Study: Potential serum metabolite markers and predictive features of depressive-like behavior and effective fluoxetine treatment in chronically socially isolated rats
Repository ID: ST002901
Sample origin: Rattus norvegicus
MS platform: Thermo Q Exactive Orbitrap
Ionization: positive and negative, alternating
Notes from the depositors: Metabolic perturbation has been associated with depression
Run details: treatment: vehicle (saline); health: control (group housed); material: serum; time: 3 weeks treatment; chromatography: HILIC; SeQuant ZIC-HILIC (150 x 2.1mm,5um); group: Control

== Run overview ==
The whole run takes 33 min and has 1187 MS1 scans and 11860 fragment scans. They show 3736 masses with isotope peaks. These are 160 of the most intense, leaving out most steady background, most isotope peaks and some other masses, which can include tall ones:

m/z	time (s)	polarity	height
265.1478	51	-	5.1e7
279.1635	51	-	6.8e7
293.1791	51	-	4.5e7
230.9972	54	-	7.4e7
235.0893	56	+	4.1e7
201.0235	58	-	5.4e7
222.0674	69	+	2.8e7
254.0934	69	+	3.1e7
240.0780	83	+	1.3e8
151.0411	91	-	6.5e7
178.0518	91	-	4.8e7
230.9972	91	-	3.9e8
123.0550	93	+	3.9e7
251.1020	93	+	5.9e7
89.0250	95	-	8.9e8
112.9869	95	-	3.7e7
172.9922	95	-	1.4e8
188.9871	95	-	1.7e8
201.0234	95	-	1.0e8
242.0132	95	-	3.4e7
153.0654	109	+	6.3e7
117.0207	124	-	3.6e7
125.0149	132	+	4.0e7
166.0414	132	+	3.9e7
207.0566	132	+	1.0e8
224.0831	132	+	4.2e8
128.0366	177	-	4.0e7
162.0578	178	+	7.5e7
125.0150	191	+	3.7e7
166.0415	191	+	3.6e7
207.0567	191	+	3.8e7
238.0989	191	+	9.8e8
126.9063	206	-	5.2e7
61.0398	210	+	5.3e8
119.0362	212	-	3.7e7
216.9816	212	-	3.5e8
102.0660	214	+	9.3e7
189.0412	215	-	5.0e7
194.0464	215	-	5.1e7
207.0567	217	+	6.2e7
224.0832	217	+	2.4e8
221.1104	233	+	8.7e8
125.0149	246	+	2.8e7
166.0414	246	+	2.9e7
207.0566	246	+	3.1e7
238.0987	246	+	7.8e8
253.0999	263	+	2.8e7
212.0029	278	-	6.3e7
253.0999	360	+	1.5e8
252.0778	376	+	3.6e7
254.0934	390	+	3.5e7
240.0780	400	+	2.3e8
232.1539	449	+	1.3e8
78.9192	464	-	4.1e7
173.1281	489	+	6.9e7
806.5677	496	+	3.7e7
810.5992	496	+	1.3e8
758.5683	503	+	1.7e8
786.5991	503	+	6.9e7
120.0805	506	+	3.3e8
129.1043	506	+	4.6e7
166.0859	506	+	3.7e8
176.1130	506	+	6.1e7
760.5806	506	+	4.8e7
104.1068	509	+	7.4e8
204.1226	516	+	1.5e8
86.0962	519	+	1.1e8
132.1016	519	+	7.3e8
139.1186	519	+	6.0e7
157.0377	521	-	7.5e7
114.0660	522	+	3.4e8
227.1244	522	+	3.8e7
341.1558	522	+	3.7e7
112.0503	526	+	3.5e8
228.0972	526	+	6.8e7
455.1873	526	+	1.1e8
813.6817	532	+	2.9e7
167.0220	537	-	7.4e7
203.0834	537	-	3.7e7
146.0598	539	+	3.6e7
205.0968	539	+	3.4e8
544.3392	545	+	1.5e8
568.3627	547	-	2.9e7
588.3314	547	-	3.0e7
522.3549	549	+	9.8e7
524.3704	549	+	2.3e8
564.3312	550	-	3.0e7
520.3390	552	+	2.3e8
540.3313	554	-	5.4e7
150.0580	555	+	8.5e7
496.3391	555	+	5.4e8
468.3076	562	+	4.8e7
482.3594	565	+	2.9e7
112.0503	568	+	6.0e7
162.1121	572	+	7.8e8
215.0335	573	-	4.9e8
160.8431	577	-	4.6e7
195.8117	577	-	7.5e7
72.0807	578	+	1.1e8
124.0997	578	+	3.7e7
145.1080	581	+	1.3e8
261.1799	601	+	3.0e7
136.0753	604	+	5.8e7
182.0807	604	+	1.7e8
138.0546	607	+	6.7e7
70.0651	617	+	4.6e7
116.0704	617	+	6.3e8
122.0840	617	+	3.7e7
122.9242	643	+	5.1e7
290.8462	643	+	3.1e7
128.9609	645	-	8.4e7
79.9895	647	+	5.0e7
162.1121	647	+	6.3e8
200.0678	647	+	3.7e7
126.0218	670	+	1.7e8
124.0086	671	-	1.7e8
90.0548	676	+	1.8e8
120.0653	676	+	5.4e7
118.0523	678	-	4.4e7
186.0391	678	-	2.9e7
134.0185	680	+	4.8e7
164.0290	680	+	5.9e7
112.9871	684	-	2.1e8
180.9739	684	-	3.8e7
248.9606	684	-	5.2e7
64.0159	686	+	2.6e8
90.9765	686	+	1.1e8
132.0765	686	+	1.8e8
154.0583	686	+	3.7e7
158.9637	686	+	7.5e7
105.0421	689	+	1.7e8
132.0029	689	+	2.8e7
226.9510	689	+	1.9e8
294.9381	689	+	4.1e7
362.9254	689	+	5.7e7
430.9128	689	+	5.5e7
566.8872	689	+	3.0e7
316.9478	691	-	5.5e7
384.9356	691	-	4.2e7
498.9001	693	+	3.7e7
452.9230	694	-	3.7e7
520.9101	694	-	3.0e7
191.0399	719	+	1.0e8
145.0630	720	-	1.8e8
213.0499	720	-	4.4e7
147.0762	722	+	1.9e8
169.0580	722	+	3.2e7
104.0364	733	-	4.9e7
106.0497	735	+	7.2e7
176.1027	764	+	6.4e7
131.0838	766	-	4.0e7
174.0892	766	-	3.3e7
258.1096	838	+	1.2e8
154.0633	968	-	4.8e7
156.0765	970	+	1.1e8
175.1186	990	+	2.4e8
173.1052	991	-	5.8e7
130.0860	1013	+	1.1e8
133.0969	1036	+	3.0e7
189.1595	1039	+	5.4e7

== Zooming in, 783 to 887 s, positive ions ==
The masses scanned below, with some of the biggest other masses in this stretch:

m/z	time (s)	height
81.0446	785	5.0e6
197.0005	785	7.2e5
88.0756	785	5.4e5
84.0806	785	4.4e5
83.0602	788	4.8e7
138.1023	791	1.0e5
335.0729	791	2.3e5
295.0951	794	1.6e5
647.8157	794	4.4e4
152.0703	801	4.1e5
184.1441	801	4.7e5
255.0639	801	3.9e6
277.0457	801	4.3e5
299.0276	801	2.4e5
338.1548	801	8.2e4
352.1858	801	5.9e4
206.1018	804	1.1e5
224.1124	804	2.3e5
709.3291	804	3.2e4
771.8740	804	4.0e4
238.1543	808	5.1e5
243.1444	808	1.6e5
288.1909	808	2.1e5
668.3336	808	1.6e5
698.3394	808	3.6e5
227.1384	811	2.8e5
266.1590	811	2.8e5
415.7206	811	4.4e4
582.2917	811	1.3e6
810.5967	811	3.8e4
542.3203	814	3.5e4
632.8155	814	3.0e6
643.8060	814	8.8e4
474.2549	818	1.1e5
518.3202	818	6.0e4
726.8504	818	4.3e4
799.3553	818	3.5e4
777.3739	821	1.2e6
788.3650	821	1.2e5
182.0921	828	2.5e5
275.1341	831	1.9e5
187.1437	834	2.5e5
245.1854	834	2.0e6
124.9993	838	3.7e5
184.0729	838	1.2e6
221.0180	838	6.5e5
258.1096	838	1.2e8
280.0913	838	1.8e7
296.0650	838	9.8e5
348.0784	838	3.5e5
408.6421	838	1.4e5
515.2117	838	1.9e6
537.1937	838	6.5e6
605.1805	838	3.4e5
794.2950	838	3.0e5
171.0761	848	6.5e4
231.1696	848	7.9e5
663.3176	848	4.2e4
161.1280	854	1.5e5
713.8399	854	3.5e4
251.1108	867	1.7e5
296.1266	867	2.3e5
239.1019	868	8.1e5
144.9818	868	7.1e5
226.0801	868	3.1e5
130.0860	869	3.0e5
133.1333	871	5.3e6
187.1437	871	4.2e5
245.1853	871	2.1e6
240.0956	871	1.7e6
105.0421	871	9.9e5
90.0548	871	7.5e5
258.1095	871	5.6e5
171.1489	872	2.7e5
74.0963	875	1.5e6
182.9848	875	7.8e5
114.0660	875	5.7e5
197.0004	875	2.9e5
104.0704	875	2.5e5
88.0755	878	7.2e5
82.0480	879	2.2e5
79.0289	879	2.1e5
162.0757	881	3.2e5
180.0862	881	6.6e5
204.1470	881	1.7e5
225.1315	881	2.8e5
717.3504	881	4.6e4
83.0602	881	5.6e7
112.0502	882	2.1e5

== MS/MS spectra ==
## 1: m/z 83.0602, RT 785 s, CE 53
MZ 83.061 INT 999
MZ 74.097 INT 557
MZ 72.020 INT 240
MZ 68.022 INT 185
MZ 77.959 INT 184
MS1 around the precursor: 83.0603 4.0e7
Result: Ion formula probably C4H7N2+. Much of the strong signal is not assigned to this ion.

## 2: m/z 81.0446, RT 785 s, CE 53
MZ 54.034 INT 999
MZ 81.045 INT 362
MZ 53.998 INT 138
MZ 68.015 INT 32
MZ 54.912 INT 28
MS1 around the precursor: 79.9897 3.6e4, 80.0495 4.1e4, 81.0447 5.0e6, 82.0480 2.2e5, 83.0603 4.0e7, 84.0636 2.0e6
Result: Likely formula C4H4N2 ([M+H]+, ion C4H5N2+).
Annotated peaks: 54.034 C3H4N+; 81.045 precursor

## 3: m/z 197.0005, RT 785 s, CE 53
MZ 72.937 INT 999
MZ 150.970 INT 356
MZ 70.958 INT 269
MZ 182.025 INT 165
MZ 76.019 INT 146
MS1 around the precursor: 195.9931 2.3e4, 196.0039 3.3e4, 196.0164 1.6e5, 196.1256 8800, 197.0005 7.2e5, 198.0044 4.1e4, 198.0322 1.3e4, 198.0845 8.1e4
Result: Likely inorganic or metal-containing ion.

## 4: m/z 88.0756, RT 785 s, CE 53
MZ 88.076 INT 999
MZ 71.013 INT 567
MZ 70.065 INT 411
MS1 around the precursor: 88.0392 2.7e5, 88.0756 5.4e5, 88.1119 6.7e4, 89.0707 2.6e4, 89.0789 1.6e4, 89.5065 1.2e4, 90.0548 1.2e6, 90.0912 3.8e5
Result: Likely formula C4H9NO ([M+H]+, ion C4H10NO+).

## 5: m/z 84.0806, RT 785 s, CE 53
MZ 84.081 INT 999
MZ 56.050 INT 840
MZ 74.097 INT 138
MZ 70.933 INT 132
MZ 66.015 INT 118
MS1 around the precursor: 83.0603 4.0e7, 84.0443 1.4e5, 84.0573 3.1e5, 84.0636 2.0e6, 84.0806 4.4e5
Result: Likely formula C5H9N ([M+H]+, ion C5H10N+). The spectrum may be mixed.
Annotated peaks: 56.050 C3H6N+; 84.081 precursor
Candidates for C5H9N [M+H]+, with the chance of each: Pentanenitrile, CCCCC#N, p=0.33; 2-Methylbutyronitrile, CCC(C)C#N, p=0.06; 1-methyl-1-azaspiro[2.2]pentane, CN1CC12CC2, p=0.04; something else, p=0.57

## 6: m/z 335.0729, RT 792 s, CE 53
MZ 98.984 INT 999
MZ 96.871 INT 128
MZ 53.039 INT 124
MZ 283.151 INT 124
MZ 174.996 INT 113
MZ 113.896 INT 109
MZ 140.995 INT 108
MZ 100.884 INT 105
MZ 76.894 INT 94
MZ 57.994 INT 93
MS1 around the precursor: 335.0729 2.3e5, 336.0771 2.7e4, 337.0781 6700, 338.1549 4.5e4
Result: Ion formula probably C9H20O11P+.
Annotated peaks: 53.039 C4H5+; 98.984 H4O4P+; 140.995 C2H6O5P+
Candidates for C9H19O11P [M+H]+, with the chance of each: O=P(O)(O)OCC(CO)OC1OC(CO)C(O)C(O)C1O, p=0.14; O=P(O)(O)OCC(O)C(O)C1OC(CO)C(O)C(O)C1O, p=0.03; 1-galactosyl-glycerol 3-phosphate, O=P(O)(O)OCC(O)COC1OC(CO)C(O)C(O)C1O, p=0.03; something else, p=0.80

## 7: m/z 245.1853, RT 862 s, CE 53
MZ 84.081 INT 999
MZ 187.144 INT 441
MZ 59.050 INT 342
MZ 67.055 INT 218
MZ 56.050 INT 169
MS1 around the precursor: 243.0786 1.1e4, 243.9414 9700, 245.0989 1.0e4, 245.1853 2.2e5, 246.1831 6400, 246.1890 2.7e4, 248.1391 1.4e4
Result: The ion is C12H25N2O3+.
Annotated peaks: 56.050 C3H6N+; 59.050 C3H7O+; 67.055 C5H7+; 84.081 C5H10N+; 187.144 C9H19N2O2+

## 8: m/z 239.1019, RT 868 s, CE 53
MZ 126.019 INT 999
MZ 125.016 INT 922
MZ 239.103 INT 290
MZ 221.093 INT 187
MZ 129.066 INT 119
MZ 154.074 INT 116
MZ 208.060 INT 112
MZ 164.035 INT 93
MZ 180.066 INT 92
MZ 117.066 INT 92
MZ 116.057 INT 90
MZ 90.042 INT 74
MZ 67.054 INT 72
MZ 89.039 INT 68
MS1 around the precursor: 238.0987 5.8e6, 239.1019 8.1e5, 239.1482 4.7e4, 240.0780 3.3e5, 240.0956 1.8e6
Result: The ion is C13H17ClNO+. What was isolated is the M+1 isotope of that ion.

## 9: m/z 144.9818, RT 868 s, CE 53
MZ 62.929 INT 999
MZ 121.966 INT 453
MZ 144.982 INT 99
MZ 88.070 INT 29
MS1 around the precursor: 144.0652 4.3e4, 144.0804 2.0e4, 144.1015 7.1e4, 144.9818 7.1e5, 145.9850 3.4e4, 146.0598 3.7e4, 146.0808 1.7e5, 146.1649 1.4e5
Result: Likely inorganic or metal-containing ion. This scan alone may not settle the call.

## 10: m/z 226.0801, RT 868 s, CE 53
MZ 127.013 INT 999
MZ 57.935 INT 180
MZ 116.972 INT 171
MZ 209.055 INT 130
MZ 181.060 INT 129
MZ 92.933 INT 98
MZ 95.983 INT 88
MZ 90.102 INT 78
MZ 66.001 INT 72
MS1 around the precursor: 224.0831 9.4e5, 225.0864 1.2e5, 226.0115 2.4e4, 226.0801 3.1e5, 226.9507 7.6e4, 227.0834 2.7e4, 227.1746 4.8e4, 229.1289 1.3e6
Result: The ion is C12H15ClNO+. What was isolated is the M+2 isotope of that ion.

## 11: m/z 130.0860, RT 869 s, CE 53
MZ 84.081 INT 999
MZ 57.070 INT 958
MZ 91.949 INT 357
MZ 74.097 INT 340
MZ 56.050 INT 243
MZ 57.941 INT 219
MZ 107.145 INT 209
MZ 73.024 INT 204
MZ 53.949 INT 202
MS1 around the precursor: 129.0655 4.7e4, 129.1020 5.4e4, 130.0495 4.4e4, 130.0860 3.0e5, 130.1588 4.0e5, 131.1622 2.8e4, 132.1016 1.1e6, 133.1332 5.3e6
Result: Likely formula C6H11NO2 ([M+H]+, ion C6H12NO2+). The spectrum may be mixed.
Annotated peaks: 56.050 C3H6N+; 57.070 C4H9+; 74.097 C4H12N+; 84.081 C5H10N+
Candidates for C6H11NO2 [M+H]+, with the chance of each: Pipecolic acid, O=C(O)C1CCCCN1, p=0.21; 2-imino-4-methylpentanoic acid, CC(C)CC(=N)C(=O)O, p=0.03; something else, p=0.76

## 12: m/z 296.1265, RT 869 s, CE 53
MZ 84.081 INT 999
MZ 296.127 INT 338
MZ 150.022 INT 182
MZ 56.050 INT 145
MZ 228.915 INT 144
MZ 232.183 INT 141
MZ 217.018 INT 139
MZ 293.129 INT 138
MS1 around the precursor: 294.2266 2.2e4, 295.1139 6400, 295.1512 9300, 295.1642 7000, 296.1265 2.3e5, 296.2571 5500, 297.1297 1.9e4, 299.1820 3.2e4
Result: Unassigned.

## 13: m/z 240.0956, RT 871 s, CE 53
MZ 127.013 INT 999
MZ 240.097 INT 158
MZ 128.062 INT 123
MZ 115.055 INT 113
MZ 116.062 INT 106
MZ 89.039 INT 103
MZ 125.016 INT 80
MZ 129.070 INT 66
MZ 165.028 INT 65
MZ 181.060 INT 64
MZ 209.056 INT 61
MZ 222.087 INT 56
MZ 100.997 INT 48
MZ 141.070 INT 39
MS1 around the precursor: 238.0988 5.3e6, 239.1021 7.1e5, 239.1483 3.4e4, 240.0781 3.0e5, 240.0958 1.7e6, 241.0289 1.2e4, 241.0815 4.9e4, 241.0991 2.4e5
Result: The ion is C13H17ClNO+. What was isolated is the M+2 isotope of that ion.

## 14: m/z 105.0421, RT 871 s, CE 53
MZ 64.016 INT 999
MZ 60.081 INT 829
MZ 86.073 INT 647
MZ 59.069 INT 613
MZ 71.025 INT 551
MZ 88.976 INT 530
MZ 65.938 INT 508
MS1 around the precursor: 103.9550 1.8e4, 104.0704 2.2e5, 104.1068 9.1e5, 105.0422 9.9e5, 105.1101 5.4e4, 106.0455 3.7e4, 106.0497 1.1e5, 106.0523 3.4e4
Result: The ion is C4H6N2Na+. Another ion of the same compound would help confirm this.

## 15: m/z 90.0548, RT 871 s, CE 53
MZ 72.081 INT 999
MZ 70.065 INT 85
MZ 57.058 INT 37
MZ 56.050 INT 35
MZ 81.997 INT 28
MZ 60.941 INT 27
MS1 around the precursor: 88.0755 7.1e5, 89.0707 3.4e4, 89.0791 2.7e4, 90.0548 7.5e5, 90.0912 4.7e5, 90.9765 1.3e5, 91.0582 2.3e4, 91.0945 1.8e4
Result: The ion is C3H8NO2+. Much of the strong signal is not assigned to this ion.

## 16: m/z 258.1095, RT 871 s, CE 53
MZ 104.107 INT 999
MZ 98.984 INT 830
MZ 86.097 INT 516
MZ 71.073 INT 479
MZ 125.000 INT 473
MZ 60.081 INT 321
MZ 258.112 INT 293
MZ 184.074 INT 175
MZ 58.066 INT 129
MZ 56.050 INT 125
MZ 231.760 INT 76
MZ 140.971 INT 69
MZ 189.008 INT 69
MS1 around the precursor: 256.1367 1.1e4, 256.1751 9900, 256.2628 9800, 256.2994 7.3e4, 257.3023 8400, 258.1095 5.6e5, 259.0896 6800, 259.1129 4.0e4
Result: C8H21NO6P, seen as [M]+. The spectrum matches Glycero-3-phosphocholine, C[N+](C)(C)CCOP(=O)(O)OCC(O)CO (MSI level 2). (Lipids and lipid-like molecules / Glycerophospholipids).
Annotated peaks: 56.050 C3H6N+; 58.066 C3H8N+; 60.081 C3H10N+; 86.097 C5H12N+; 98.984 H4O4P+; 104.107 C5H14NO+; 125.000 C2H6O4P+; 184.074 C5H15NO4P+; 258.112 precursor

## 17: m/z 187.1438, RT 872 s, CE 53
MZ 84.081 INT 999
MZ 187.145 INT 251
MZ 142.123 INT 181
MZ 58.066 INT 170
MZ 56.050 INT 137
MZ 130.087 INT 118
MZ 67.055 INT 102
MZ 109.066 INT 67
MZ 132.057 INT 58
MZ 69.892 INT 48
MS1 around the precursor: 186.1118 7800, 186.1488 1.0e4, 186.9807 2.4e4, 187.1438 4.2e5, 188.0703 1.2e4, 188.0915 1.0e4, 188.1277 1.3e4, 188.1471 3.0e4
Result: Comes out with scan 7, which has this ion among its fragments, so it may be a piece formed before the scan. Going by this scan only: The ion is C9H19N2O2+.
Annotated peaks: 56.050 C3H6N+; 58.066 C3H8N+; 67.055 C5H7+; 84.081 C5H10N+; 130.087 C6H12NO2+; 142.123 C8H16NO+; 187.145 precursor

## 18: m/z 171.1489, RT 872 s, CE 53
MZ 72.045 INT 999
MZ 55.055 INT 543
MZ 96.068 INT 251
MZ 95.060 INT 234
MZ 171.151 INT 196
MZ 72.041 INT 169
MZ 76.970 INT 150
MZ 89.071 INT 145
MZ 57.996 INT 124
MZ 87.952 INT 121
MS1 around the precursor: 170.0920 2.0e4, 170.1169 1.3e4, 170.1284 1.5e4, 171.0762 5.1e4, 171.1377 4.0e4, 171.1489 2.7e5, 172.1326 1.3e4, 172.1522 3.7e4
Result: Ion formula probably C9H19N2O+.
Annotated peaks: 55.055 C4H7+; 72.045 C3H6NO+; 89.071 C3H9N2O+; 171.151 precursor
Candidates for C9H18N2O [M+H]+, with the chance of each: 3-Cyclohexyl-1,1-dimethylurea, CN(C)C(=O)NC1CCCCC1, p=0.09; 2-amino-N-cyclohexylpropanamide, CC(N)C(=O)NC1CCCCC1, p=0.04; something else, p=0.87

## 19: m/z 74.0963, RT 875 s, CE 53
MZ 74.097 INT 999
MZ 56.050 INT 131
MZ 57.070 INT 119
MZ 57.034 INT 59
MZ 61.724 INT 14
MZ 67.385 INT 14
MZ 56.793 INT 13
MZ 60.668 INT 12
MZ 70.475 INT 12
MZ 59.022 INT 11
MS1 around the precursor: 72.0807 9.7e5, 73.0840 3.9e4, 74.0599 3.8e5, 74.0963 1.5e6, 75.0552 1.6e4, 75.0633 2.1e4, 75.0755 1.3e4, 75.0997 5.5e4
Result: The ion is C4H12N+.

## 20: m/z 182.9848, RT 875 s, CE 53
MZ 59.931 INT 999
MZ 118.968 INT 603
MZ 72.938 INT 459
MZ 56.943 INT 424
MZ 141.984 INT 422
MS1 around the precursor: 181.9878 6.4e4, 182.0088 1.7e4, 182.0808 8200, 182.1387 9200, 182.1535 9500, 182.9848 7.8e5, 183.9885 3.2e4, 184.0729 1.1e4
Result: Likely inorganic or metal-containing ion.

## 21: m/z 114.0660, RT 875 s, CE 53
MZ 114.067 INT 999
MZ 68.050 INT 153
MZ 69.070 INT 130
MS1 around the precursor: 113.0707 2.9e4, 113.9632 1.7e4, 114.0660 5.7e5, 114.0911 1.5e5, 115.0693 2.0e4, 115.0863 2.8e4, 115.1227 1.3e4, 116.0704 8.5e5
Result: The ion is C4H8N3O+. This scan alone may not settle the call.

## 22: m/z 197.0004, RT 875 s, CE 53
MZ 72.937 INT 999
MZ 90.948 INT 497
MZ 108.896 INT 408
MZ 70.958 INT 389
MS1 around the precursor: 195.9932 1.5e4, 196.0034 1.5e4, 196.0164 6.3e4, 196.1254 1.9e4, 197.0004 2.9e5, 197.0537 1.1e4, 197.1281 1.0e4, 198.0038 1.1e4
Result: Likely inorganic or metal-containing ion.

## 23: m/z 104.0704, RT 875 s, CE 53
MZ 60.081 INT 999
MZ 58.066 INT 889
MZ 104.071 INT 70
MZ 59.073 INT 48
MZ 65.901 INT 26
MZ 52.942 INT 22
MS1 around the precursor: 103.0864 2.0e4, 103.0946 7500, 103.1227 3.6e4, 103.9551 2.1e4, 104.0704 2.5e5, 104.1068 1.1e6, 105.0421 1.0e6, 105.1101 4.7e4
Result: Likely formula C4H9NO2 ([M+H]+, ion C4H10NO2+). The spectrum may be mixed.
Annotated peaks: 58.066 C3H8N+; 60.081 C3H10N+; 104.071 precursor

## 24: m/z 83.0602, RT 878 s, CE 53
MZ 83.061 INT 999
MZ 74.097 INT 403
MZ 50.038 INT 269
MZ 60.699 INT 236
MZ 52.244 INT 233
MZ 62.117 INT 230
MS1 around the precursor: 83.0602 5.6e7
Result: The ion is C4H7N2+. This scan alone may not settle the call. Much of the strong signal is not assigned to this ion.

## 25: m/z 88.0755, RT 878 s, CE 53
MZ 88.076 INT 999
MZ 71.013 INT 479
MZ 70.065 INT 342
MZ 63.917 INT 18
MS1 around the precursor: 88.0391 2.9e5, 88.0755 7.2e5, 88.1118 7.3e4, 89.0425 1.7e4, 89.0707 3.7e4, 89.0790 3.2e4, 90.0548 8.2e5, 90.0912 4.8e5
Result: Likely formula C4H9NO ([M+H]+, ion C4H10NO+).

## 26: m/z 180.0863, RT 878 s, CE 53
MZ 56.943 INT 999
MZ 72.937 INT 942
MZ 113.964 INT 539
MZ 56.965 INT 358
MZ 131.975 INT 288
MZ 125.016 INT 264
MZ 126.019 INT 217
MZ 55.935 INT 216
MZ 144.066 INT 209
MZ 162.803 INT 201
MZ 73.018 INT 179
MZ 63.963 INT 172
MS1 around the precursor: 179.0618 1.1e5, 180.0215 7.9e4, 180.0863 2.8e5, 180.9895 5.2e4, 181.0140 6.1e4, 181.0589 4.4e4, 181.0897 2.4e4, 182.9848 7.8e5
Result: Likely inorganic or metal-containing ion.

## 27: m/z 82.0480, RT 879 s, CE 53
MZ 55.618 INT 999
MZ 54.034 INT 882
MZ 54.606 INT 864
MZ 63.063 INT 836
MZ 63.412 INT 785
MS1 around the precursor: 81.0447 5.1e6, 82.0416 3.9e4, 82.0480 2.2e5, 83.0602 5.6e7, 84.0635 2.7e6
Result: The ion is C4H5N2+. What was isolated is the M+1 isotope of that ion.

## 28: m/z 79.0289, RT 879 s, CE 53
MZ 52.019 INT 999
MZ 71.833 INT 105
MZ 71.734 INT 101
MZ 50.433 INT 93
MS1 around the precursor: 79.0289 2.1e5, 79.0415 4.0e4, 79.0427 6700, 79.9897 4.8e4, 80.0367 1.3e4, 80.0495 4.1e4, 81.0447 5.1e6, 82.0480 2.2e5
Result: Likely formula C4H2N2 ([M+H]+, ion C4H3N2+). This scan alone may not settle the call.
Annotated peaks: 52.019 C3H2N+
Candidates for C4H2N2 [M+H]+, with the chance of each: fumaronitrile, N#CC=CC#N, p=0.38; 2-methylidenepropanedinitrile, C=C(C#N)C#N, p=0.05; something else, p=0.57

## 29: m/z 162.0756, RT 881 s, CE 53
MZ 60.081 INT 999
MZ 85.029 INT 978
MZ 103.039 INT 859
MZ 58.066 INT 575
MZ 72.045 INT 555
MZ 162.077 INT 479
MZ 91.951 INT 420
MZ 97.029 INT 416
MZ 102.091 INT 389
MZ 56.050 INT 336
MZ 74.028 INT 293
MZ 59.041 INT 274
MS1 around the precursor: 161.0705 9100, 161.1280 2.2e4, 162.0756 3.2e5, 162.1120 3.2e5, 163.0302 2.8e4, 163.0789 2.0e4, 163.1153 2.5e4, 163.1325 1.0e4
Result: The ion is C6H12NO4+.
Annotated peaks: 56.050 C3H6N+; 58.066 C3H8N+; 60.081 C3H10N+; 72.045 C3H6NO+; 85.029 C4H5O2+; 97.029 C5H5O2+; 103.039 C4H7O3+; 162.077 precursor
Candidates for C6H11NO4 [M+H]+, with the chance of each: 3-aminoadipic acid, NC(CCC(=O)O)CC(=O)O, p=0.05; Aminoadipate, NC(CCCC(=O)O)C(=O)O, p=0.04; 6-amino-4-hydroxy-6-oxohexanoic acid, NC(=O)CC(O)CCC(=O)O, p=0.04; something else, p=0.87

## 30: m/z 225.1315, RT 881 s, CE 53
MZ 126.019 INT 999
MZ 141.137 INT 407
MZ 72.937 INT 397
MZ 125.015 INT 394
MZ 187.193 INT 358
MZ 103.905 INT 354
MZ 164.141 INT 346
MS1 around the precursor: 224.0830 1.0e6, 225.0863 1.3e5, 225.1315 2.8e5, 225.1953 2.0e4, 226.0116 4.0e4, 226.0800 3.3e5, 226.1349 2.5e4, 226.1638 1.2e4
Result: The ion is C8H18N4NaO2+. Another ion of the same compound would help confirm this. Much of the strong signal is not assigned to this ion.

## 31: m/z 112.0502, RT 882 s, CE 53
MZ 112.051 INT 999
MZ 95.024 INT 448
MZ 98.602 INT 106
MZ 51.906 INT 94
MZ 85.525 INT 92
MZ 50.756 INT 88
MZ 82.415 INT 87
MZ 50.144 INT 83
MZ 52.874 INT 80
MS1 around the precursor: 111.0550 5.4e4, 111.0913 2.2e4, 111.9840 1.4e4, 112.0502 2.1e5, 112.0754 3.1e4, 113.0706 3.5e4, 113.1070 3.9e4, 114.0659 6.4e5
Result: The ion is C4H6N3O+. This scan alone may not settle the call.

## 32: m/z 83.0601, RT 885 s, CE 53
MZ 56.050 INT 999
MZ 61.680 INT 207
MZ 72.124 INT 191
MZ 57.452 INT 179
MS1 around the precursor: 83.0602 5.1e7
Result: Likely formula C4H6N2 ([M+H]+, ion C4H7N2+). This scan alone may not settle the call.
Annotated peaks: 56.050 C3H6N+
Candidates for C4H6N2 [M+H]+, with the chance of each: Fomepizole, Cc1cn[nH]c1, p=0.34; 4-methylimidazole, Cc1cnc[nH]1, p=0.06; something else, p=0.60

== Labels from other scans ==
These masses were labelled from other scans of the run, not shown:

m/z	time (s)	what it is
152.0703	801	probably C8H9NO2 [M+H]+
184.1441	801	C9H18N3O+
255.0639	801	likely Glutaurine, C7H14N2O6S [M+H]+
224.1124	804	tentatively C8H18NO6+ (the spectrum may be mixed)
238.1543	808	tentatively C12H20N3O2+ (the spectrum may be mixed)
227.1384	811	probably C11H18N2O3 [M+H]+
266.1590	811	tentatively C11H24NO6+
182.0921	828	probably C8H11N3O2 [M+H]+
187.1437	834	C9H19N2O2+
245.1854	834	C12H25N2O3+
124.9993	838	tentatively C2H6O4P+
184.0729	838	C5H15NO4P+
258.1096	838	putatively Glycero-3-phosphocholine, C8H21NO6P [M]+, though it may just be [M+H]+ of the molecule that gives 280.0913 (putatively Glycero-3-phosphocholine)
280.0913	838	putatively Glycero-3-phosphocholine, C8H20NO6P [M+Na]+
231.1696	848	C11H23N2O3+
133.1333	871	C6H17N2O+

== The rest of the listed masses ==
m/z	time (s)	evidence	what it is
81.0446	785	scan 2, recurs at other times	probably C4H4N2 [M+H]+ (perhaps background, or a peak's tail)
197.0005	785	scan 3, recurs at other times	probably an inorganic or metal-containing ion (perhaps background, or a peak's tail)
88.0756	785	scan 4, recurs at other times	probably C4H9NO [M+H]+ (perhaps background, or a peak's tail)
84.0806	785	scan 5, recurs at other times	probably C5H9N [M+H]+ (the spectrum may be mixed) (perhaps background, or a peak's tail)
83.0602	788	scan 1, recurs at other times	tentatively C4H7N2+ (the spectrum may be mixed) (perhaps background, or a peak's tail)
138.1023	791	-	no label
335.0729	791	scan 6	tentatively C9H20O11P+
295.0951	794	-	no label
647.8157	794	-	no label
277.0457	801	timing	probably [M+Na]+ of the molecule that gives 255.0639 (likely Glutaurine)
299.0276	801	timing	probably [M+2Na-H]+ of the molecule that gives 255.0639 (likely Glutaurine)
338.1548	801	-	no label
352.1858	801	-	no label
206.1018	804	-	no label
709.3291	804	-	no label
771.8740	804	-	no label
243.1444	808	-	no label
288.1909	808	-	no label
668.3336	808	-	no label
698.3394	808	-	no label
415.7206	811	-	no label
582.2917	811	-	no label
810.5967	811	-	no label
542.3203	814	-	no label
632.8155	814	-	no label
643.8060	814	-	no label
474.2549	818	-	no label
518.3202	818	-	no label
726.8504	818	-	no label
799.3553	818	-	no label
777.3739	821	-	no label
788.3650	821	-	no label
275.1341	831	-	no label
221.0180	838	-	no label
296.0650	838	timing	probably [M+K]+ of the molecule that gives 280.0913 (putatively Glycero-3-phosphocholine)
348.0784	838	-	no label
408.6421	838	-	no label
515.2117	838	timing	probably [2M+H]+ of the molecule that gives 280.0913 (putatively Glycero-3-phosphocholine)
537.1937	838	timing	probably [2M+Na]+ of the molecule that gives 280.0913 (putatively Glycero-3-phosphocholine)
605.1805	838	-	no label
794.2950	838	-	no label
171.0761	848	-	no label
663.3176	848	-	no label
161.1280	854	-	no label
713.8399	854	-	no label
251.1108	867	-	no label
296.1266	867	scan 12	no label
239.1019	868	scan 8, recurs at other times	perhaps an isotope peak of C13H17ClNO+ (perhaps background, or a peak's tail)
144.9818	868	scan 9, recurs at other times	probably an inorganic or metal-containing ion (perhaps background, or a peak's tail)
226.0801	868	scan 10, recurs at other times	perhaps an isotope peak of C12H15ClNO+ (perhaps background, or a peak's tail)
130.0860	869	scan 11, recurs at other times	probably C6H11NO2 [M+H]+ (the spectrum may be mixed) (perhaps background, or a peak's tail)
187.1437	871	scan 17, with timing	C9H19N2O2+, probably an in-source fragment of the molecule that gives 245.1853 (C12H25N2O3+)
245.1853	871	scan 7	C12H25N2O3+
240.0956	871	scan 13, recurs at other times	perhaps an isotope peak of C13H17ClNO+ (perhaps background, or a peak's tail)
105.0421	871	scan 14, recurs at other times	probably C4H6N2Na+ (perhaps background, or a peak's tail)
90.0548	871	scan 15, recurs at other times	probably C3H8NO2+ (the spectrum may be mixed) (perhaps background, or a peak's tail)
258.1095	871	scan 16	putatively Glycero-3-phosphocholine, C8H21NO6P [M]+
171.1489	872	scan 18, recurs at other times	tentatively C9H19N2O+ (perhaps background, or a peak's tail)
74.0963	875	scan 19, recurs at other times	probably C4H12N+ (perhaps background, or a peak's tail)
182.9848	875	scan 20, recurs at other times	probably an inorganic or metal-containing ion (perhaps background, or a peak's tail)
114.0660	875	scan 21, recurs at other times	probably C4H8N3O+ (perhaps background, or a peak's tail)
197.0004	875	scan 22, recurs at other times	probably an inorganic or metal-containing ion (perhaps background, or a peak's tail)
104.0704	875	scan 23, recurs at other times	probably C4H9NO2 [M+H]+ (the spectrum may be mixed) (perhaps background, or a peak's tail)
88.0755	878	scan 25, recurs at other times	probably C4H9NO [M+H]+ (perhaps background, or a peak's tail)
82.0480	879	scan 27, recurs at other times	perhaps an isotope peak of C4H5N2+ (perhaps background, or a peak's tail)
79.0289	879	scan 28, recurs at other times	probably C4H2N2 [M+H]+ (perhaps background, or a peak's tail)
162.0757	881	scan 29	C6H12NO4+
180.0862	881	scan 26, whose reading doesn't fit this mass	no label
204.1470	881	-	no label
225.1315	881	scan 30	probably C8H18N4NaO2+ (the spectrum may be mixed)
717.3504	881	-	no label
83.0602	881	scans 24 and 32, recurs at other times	probably C4H6N2 [M+H]+ (perhaps background, or a peak's tail)
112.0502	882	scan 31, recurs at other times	probably C4H6N3O+ (perhaps background, or a peak's tail)

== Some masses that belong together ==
- At 801 s, 3 masses probably come from one molecule, likely Glutaurine (C7H14N2O6S): 255.0639 [M+H]+, 277.0457 [M+Na]+ and 299.0276 [M+2Na-H]+.
- At 838 s, 4 masses probably come from one molecule, putatively Glycero-3-phosphocholine (C8H20NO6P): 280.0913 [M+Na]+, 296.0650 [M+K]+, 515.2117 [2M+H]+ and 537.1937 [2M+Na]+.